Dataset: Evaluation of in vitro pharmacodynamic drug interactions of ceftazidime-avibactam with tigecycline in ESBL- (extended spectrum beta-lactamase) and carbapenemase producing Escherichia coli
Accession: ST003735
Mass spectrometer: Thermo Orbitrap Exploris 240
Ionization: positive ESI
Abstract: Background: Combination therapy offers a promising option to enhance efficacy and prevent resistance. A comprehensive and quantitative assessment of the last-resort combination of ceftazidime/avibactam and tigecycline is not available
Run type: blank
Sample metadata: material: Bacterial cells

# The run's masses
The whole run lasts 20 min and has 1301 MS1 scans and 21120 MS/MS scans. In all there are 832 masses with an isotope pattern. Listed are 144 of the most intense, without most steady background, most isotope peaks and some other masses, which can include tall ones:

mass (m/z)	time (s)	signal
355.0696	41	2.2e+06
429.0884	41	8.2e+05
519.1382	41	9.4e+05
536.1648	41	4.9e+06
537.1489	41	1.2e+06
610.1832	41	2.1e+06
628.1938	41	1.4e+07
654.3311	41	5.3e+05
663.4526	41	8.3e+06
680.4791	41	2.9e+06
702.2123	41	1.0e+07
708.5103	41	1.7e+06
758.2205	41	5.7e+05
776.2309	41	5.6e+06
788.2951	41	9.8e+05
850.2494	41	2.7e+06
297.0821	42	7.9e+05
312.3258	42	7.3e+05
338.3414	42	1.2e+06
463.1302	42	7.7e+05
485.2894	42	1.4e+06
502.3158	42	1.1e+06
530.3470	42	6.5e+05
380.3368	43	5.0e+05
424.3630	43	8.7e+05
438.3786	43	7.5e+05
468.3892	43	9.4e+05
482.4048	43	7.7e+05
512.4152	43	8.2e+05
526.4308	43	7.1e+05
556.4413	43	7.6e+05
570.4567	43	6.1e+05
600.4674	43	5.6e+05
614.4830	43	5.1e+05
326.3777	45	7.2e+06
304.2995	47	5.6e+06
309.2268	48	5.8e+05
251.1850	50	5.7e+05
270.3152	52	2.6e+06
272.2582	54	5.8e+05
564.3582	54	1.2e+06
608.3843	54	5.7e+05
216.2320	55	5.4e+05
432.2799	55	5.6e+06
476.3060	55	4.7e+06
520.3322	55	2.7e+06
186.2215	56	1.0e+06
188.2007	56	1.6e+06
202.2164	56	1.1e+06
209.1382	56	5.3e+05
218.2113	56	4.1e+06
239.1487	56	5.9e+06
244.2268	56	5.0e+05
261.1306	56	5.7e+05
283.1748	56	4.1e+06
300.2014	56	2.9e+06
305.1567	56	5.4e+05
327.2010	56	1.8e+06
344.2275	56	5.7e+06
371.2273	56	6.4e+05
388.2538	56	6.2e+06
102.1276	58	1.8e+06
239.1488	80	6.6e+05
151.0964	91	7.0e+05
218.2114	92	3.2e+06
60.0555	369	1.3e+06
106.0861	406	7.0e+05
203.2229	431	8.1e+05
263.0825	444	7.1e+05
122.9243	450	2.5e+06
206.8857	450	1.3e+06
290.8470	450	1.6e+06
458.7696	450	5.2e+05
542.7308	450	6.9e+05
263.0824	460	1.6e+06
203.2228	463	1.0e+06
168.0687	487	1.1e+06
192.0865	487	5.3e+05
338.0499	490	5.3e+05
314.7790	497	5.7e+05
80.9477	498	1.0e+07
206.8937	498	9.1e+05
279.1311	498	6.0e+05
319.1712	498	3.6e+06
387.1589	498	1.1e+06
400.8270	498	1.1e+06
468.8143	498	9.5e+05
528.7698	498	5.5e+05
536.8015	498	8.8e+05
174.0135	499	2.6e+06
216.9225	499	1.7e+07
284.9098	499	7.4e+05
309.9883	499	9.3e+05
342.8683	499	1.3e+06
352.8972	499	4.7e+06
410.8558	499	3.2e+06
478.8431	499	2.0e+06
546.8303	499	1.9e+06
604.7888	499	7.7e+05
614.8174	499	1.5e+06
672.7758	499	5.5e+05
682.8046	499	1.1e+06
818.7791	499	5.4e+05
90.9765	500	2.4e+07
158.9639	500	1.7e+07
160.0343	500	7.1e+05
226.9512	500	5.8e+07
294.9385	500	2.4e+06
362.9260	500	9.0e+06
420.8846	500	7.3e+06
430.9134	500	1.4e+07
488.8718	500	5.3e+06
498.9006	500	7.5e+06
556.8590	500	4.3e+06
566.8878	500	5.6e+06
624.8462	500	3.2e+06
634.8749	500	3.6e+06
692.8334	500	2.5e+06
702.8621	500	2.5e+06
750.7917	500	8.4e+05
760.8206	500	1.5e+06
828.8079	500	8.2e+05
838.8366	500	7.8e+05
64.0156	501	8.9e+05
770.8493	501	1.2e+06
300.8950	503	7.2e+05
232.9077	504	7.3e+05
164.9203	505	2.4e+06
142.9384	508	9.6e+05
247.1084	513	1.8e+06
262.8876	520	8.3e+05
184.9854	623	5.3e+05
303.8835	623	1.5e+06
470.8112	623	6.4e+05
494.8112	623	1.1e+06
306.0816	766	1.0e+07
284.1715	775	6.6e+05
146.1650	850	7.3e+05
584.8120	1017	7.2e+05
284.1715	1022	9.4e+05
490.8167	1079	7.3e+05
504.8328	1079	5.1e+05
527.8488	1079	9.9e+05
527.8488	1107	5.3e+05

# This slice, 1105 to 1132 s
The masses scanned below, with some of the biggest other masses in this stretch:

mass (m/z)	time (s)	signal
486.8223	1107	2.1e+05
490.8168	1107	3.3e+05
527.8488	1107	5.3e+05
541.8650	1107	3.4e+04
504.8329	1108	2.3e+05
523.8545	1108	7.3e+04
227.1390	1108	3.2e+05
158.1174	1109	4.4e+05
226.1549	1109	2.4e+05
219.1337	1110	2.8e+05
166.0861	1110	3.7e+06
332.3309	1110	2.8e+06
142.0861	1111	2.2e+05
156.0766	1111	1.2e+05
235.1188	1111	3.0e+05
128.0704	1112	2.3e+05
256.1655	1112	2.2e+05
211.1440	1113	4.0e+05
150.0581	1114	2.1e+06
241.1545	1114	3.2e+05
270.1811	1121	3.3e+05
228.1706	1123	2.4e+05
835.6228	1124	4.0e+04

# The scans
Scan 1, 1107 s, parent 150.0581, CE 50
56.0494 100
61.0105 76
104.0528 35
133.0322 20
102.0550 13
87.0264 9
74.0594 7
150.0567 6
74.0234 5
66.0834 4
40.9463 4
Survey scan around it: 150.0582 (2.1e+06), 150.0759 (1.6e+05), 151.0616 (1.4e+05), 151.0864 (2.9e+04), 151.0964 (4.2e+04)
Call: Neutral formula C5H11NO2S ([M+H]+); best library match Methionine, SMILES CSCCC(N)C(=O)O. Class: Organic acids and derivatives / Carboxylic acids and derivatives.
Annotated peaks: m/z 150.0567 C5H12NO2S+ precursor | m/z 133.0322 C5H9O2S+ (NH3 lost) | m/z 104.0528 C4H10NS+ (CH2O2 lost) | m/z 102.0550 C4H8NO2+ (CH4S lost) | m/z 87.0264 C4H7S+ (CH5NO2 lost) | m/z 74.0594 C3H8NO+ (C2H4OS lost) | m/z 74.0234 C2H4NO2+ (C3H8S lost) | m/z 61.0105 C2H5S+ (C3H7NO2 lost) | m/z 56.0494 C3H6N+ (C2H6O2S lost)

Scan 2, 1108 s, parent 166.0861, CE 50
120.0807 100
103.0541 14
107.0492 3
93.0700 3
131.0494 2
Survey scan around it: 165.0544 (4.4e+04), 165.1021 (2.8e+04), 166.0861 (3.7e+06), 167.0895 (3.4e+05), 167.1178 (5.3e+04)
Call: Neutral formula C9H11NO2 ([M+H]+); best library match Phenylalanine, SMILES NC(Cc1ccccc1)C(=O)O. Belongs to Organic acids and derivatives > Carboxylic acids and derivatives.
Annotated peaks: m/z 131.0494 C9H7O+ (H2O + NH3 lost) | m/z 120.0807 C8H10N+ (CH2O2 lost) | m/z 107.0492 C7H7O+ (C2H5NO lost) | m/z 103.0541 C8H7+ (CH5NO2 lost) | m/z 93.0700 C7H9+ (C2H3NO2 lost)

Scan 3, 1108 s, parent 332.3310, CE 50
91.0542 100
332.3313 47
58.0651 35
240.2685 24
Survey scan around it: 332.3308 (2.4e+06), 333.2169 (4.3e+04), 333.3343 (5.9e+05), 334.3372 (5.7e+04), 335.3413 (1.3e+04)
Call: Benzyl-dimethyl-tetradecylammonium, CCCCCCCCCCCCCC[N+](C)(C)Cc1ccccc1 or a close isomer (C23H42N, [M]+). (p = 0.97). Likely class: Benzene and substituted derivatives.
Annotated peaks: m/z 332.3313 C23H42N+ precursor | m/z 240.2685 C16H34N+ (C7H8 lost) | m/z 91.0542 C7H7+ | m/z 58.0651 C3H8N+

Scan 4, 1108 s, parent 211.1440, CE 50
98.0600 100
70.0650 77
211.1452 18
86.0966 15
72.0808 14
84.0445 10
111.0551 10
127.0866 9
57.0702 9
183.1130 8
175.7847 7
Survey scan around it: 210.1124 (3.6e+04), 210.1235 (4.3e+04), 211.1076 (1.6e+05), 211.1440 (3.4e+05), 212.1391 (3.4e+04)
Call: Ion formula C11H19N2O2+; adduct and structure open. (p = 1.00). Likely class: Carboxylic acids and derivatives.
Annotated peaks: m/z 211.1452 C11H19N2O2+ precursor | m/z 183.1130 C9H15N2O2+ (C2H4 lost) | m/z 127.0866 C6H11N2O+ (C5H8O lost) | m/z 111.0551 C5H7N2O+ | m/z 98.0600 C5H8NO+ | m/z 86.0966 C5H12N+ | m/z 84.0445 C4H6NO+ | m/z 72.0808 C4H10N+ | m/z 70.0650 C4H8N+ | m/z 57.0702 C4H9+

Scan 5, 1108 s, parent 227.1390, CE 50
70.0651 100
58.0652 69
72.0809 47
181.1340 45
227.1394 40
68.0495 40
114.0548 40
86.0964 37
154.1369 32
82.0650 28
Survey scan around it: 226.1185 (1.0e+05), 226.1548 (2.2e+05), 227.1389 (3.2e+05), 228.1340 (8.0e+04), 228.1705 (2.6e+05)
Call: Ion C11H19N2O3+, likely [M+H]+ of C11H18N2O3; structure open. (p = 0.95). Likely class: Carboxylic acids and derivatives.
Annotated peaks: m/z 227.1394 C11H19N2O3+ precursor | m/z 181.1340 C10H17N2O+ (CH2O2 lost) | m/z 114.0548 C5H8NO2+ | m/z 86.0964 C5H12N+ | m/z 82.0650 C5H8N+ | m/z 72.0809 C4H10N+ | m/z 70.0651 C4H8N+ | m/z 68.0495 C4H6N+ | m/z 58.0652 C3H8N+
Chance of each structure for C11H18N2O3 [M+H]+: 0.12 cyclo(L-Leu-L-4-Hyp), CC(C)CC1NC(=O)C2CC(O)CN2C1=O | 0.10 CC(C)CC1NC(=O)C2C(O)CCN2C1=O | 0.07 CCC(C)C1NC(=O)C2C(O)CCN2C1=O | 0.04 CCC(C)C1NC(=O)C2CCC(O)N2C1=O | 0.04 Staphyloamide A, CCC(C)C1NC(=O)C2(O)CCCN2C1=O | 0.63 something else

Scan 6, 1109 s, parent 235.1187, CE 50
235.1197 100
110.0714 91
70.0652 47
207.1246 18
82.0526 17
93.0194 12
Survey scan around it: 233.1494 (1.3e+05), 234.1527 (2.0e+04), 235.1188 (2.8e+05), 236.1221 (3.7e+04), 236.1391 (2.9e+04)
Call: Ion formula C11H15N4O2+; adduct and structure open. (p = 1.00). Likely class: Carboxylic acids and derivatives.
Annotated peaks: m/z 235.1197 C11H15N4O2+ precursor | m/z 207.1246 C10H15N4O+ (CO lost) | m/z 110.0714 C5H8N3+ | m/z 70.0652 C4H8N+

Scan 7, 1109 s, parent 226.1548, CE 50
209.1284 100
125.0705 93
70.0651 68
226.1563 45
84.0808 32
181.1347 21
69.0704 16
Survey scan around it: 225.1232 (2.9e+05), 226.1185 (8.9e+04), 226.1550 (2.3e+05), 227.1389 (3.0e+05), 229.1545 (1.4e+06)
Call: Ion C11H20N3O2+, likely [M+H]+ of C11H19N3O2; structure open. (p = 0.82). Likely class: Carboxylic acids and derivatives.
Annotated peaks: m/z 226.1563 C11H20N3O2+ precursor | m/z 209.1284 C11H17N2O2+ (NH3 lost) | m/z 125.0705 C6H9N2O+ | m/z 84.0808 C5H10N+ | m/z 70.0651 C4H8N+ | m/z 69.0704 C5H9+

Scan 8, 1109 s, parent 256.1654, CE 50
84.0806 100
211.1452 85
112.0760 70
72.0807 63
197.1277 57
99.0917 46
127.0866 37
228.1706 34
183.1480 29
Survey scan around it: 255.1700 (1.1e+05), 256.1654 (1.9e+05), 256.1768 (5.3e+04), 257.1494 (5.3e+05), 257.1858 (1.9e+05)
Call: Ion formula C12H22N3O3+; adduct and structure open. (p = 0.99). Likely class: Carboxylic acids and derivatives.
Annotated peaks: m/z 228.1706 C11H22N3O2+ (CO lost) | m/z 197.1277 C10H17N2O2+ (C2H5NO lost) | m/z 127.0866 C6H11N2O+ | m/z 112.0760 C6H10NO+ | m/z 99.0917 C5H11N2+ | m/z 84.0806 C5H10N+ | m/z 72.0807 C4H10N+

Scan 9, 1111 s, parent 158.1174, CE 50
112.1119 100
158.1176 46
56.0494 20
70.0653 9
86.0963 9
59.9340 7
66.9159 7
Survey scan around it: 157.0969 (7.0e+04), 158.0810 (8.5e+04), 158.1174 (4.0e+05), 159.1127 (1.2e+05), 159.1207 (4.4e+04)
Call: Ion C8H16NO2+, likely [M+H]+ of C8H15NO2; structure open. (p = 0.83). Likely class: Carboxylic acids and derivatives.
Annotated peaks: m/z 158.1176 C8H16NO2+ precursor | m/z 112.1119 C7H14N+ (CH2O2 lost) | m/z 86.0963 C5H12N+ (C3H4O2 lost) | m/z 70.0653 C4H8N+ (C4H8O2 lost) | m/z 56.0494 C3H6N+
Chance of each structure for C8H15NO2 [M+H]+: 0.18 2-(ethenylamino)-4-methylpentanoic acid, C=CNC(CC(C)C)C(=O)O | 0.09 2-methyl-4-(2-methylpropyl)-1,3-oxazolidin-5-one, CC(C)CC1NC(C)OC1=O | 0.06 2-(pentylideneamino)propanoic acid, CCCCC=NC(C)C(=O)O | 0.05 C=CNC(C(=O)O)C(C)CC (in silico) | 0.62 something else

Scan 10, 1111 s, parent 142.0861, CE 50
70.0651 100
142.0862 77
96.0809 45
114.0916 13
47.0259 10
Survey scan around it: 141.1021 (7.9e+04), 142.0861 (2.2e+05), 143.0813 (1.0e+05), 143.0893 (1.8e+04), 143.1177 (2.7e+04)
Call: Ion formula C7H12NO2+; adduct and structure open. (p = 1.00).
Annotated peaks: m/z 142.0862 C7H12NO2+ precursor | m/z 114.0916 C6H12NO+ (CO lost) | m/z 96.0809 C6H10N+ (CH2O2 lost) | m/z 70.0651 C4H8N+ (C3H4O2 lost)
Chance of each structure for C7H11NO2 [M+H]+: 0.18 CC1OC(=O)C2CCCN12 | 0.82 something else

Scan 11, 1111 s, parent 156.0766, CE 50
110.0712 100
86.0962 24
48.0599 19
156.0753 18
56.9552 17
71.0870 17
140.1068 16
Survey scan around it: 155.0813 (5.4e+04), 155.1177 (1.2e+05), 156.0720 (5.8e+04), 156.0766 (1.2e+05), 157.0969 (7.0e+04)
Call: Ion C6H10N3O2+, likely [M+H]+ of C6H9N3O2; structure open. (p = 0.95).
Annotated peaks: m/z 156.0753 C6H10N3O2+ precursor | m/z 110.0712 C5H8N3+ (CH2O2 lost)
Chance of each structure for C6H9N3O2 [M+H]+: 0.45 histidine, NC(Cc1c[nH]cn1)C(=O)O | 0.03 3-(1-Pyrazolyl)-alanine, NC(Cn1cccn1)C(=O)O | 0.52 something else

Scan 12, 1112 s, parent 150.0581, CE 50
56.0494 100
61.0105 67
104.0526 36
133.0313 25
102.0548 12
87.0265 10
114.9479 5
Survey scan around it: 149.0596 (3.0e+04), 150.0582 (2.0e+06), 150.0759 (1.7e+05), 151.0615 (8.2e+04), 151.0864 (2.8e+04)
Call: [M+H]+, C5H11NO2S, CSCCC(N)C(=O)O, Methionine [level 2]. Belongs to Organic acids and derivatives > Carboxylic acids and derivatives.
Annotated peaks: m/z 133.0313 C5H9O2S+ (NH3 lost) | m/z 104.0526 C4H10NS+ (CH2O2 lost) | m/z 102.0548 C4H8NO2+ (CH4S lost) | m/z 61.0105 C2H5S+ (C3H7NO2 lost) | m/z 56.0494 C3H6N+ (C2H6O2S lost)

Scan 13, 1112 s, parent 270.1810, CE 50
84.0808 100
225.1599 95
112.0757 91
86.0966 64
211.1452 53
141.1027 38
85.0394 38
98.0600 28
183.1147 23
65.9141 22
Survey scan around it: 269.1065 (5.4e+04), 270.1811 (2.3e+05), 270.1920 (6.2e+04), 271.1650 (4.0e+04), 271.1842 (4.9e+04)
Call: Ion formula C13H24N3O3+; adduct and structure open. (p = 0.94). Likely class: Carboxylic acids and derivatives.
Annotated peaks: m/z 225.1599 C12H21N2O2+ (CH3NO lost) | m/z 141.1027 C7H13N2O+ | m/z 112.0757 C6H10NO+ | m/z 98.0600 C5H8NO+ | m/z 86.0966 C5H12N+ | m/z 85.0394 C3H5N2O+ | m/z 84.0808 C5H10N+

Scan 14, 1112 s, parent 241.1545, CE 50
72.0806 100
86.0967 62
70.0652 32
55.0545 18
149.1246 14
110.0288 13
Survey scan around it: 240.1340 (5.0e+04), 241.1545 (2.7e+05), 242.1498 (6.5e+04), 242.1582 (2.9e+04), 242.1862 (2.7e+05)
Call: Ion formula C12H21N2O3+; adduct and structure open. (p = 1.00). Likely class: Carboxylic acids and derivatives.
Annotated peaks: m/z 86.0967 C5H12N+ | m/z 72.0806 C4H10N+ | m/z 70.0652 C4H8N+ | m/z 55.0545 C4H7+

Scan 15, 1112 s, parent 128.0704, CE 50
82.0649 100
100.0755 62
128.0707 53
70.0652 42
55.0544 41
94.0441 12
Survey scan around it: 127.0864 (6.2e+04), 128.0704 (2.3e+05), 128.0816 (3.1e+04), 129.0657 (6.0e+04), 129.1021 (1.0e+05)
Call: Ion C6H10NO2+, likely [M+H]+ of C6H9NO2; structure open. (p = 0.86).
Annotated peaks: m/z 128.0707 C6H10NO2+ precursor | m/z 100.0755 C5H10NO+ (CO lost) | m/z 82.0649 C5H8N+ (CH2O2 lost) | m/z 70.0652 C4H8N+ (C2H2O2 lost) | m/z 55.0544 C4H7+ (C2H3NO2 lost)

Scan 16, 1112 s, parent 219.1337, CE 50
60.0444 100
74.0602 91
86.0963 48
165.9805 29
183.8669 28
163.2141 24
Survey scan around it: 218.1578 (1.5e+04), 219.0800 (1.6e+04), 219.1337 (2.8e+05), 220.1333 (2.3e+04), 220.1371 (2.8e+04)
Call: Ion formula C9H19N2O4+; adduct and structure open. (p = 0.99).
Annotated peaks: m/z 86.0963 C5H12N+ | m/z 74.0602 C3H8NO+ | m/z 60.0444 C2H6NO+

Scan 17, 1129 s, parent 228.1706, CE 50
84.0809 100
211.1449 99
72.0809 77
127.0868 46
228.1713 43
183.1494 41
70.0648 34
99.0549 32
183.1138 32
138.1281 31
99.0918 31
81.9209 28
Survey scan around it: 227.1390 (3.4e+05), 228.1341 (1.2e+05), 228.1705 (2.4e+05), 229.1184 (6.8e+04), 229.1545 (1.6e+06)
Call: Ion formula C11H22N3O2+; adduct and structure open. (p = 0.97).
Annotated peaks: m/z 228.1713 C11H22N3O2+ precursor | m/z 211.1449 C11H19N2O2+ (NH3 lost) | m/z 183.1494 C10H19N2O+ (CH3NO lost) | m/z 138.1281 C9H16N+ (C2H6N2O2 lost) | m/z 127.0868 C6H11N2O+ | m/z 99.0918 C5H11N2+ | m/z 99.0549 C4H7N2O+ | m/z 84.0809 C5H10N+ | m/z 72.0809 C4H10N+ | m/z 70.0648 C4H8N+

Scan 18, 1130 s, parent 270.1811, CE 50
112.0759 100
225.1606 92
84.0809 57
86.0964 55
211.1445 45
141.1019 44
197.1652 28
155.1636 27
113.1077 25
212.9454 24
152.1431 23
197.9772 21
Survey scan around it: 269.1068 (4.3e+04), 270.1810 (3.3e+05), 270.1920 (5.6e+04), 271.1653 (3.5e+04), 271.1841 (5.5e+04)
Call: Ion formula C13H24N3O3+; adduct and structure open. (p = 0.94). Likely class: Carboxylic acids and derivatives.
Annotated peaks: m/z 211.1445 C11H19N2O2+ (C2H5NO lost) | m/z 197.1652 C11H21N2O+ (C2H3NO2 lost) | m/z 152.1431 C10H18N+ | m/z 141.1019 C7H13N2O+ | m/z 113.1077 C6H13N2+ | m/z 112.0759 C6H10NO+ | m/z 86.0964 C5H12N+ | m/z 84.0809 C5H10N+

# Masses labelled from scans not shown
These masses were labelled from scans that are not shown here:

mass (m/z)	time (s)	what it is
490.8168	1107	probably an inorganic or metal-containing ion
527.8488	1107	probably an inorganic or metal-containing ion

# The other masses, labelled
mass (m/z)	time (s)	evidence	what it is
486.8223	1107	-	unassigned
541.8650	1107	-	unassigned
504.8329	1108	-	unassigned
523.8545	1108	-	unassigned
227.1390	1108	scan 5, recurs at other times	probably C11H18N2O3 [M+H]+ (perhaps background, or a peak's tail)
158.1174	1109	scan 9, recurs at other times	probably C8H15NO2 [M+H]+ (perhaps background, or a peak's tail)
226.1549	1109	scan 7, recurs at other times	probably C11H19N3O2 [M+H]+ (perhaps background, or a peak's tail)
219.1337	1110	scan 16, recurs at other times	C9H19N2O4+ (perhaps background, or a peak's tail)
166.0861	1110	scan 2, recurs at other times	putatively Phenylalanine, C9H11NO2 [M+H]+ (perhaps background, or a peak's tail)
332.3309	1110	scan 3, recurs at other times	Benzyl-dimethyl-tetradecylammonium or an isomer, C23H42N [M]+, usually a lab contaminant (perhaps background, or a peak's tail)
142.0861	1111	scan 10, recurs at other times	C7H12NO2+ (perhaps background, or a peak's tail)
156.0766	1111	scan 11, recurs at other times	probably C6H9N3O2 [M+H]+ (perhaps background, or a peak's tail)
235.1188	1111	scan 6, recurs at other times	C11H15N4O2+ (perhaps background, or a peak's tail)
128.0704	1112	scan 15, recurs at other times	probably C6H9NO2 [M+H]+ (perhaps background, or a peak's tail)
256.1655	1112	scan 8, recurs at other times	C12H22N3O3+ (perhaps background, or a peak's tail)
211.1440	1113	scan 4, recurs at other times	C11H19N2O2+ (perhaps background, or a peak's tail)
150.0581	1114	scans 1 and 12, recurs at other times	putatively Methionine, C5H11NO2S [M+H]+ (perhaps background, or a peak's tail)
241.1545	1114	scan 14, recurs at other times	C12H21N2O3+ (perhaps background, or a peak's tail)
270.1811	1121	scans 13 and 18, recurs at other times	C13H24N3O3+ (perhaps background, or a peak's tail)
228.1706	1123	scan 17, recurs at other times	C11H22N3O2+ (perhaps background, or a peak's tail)
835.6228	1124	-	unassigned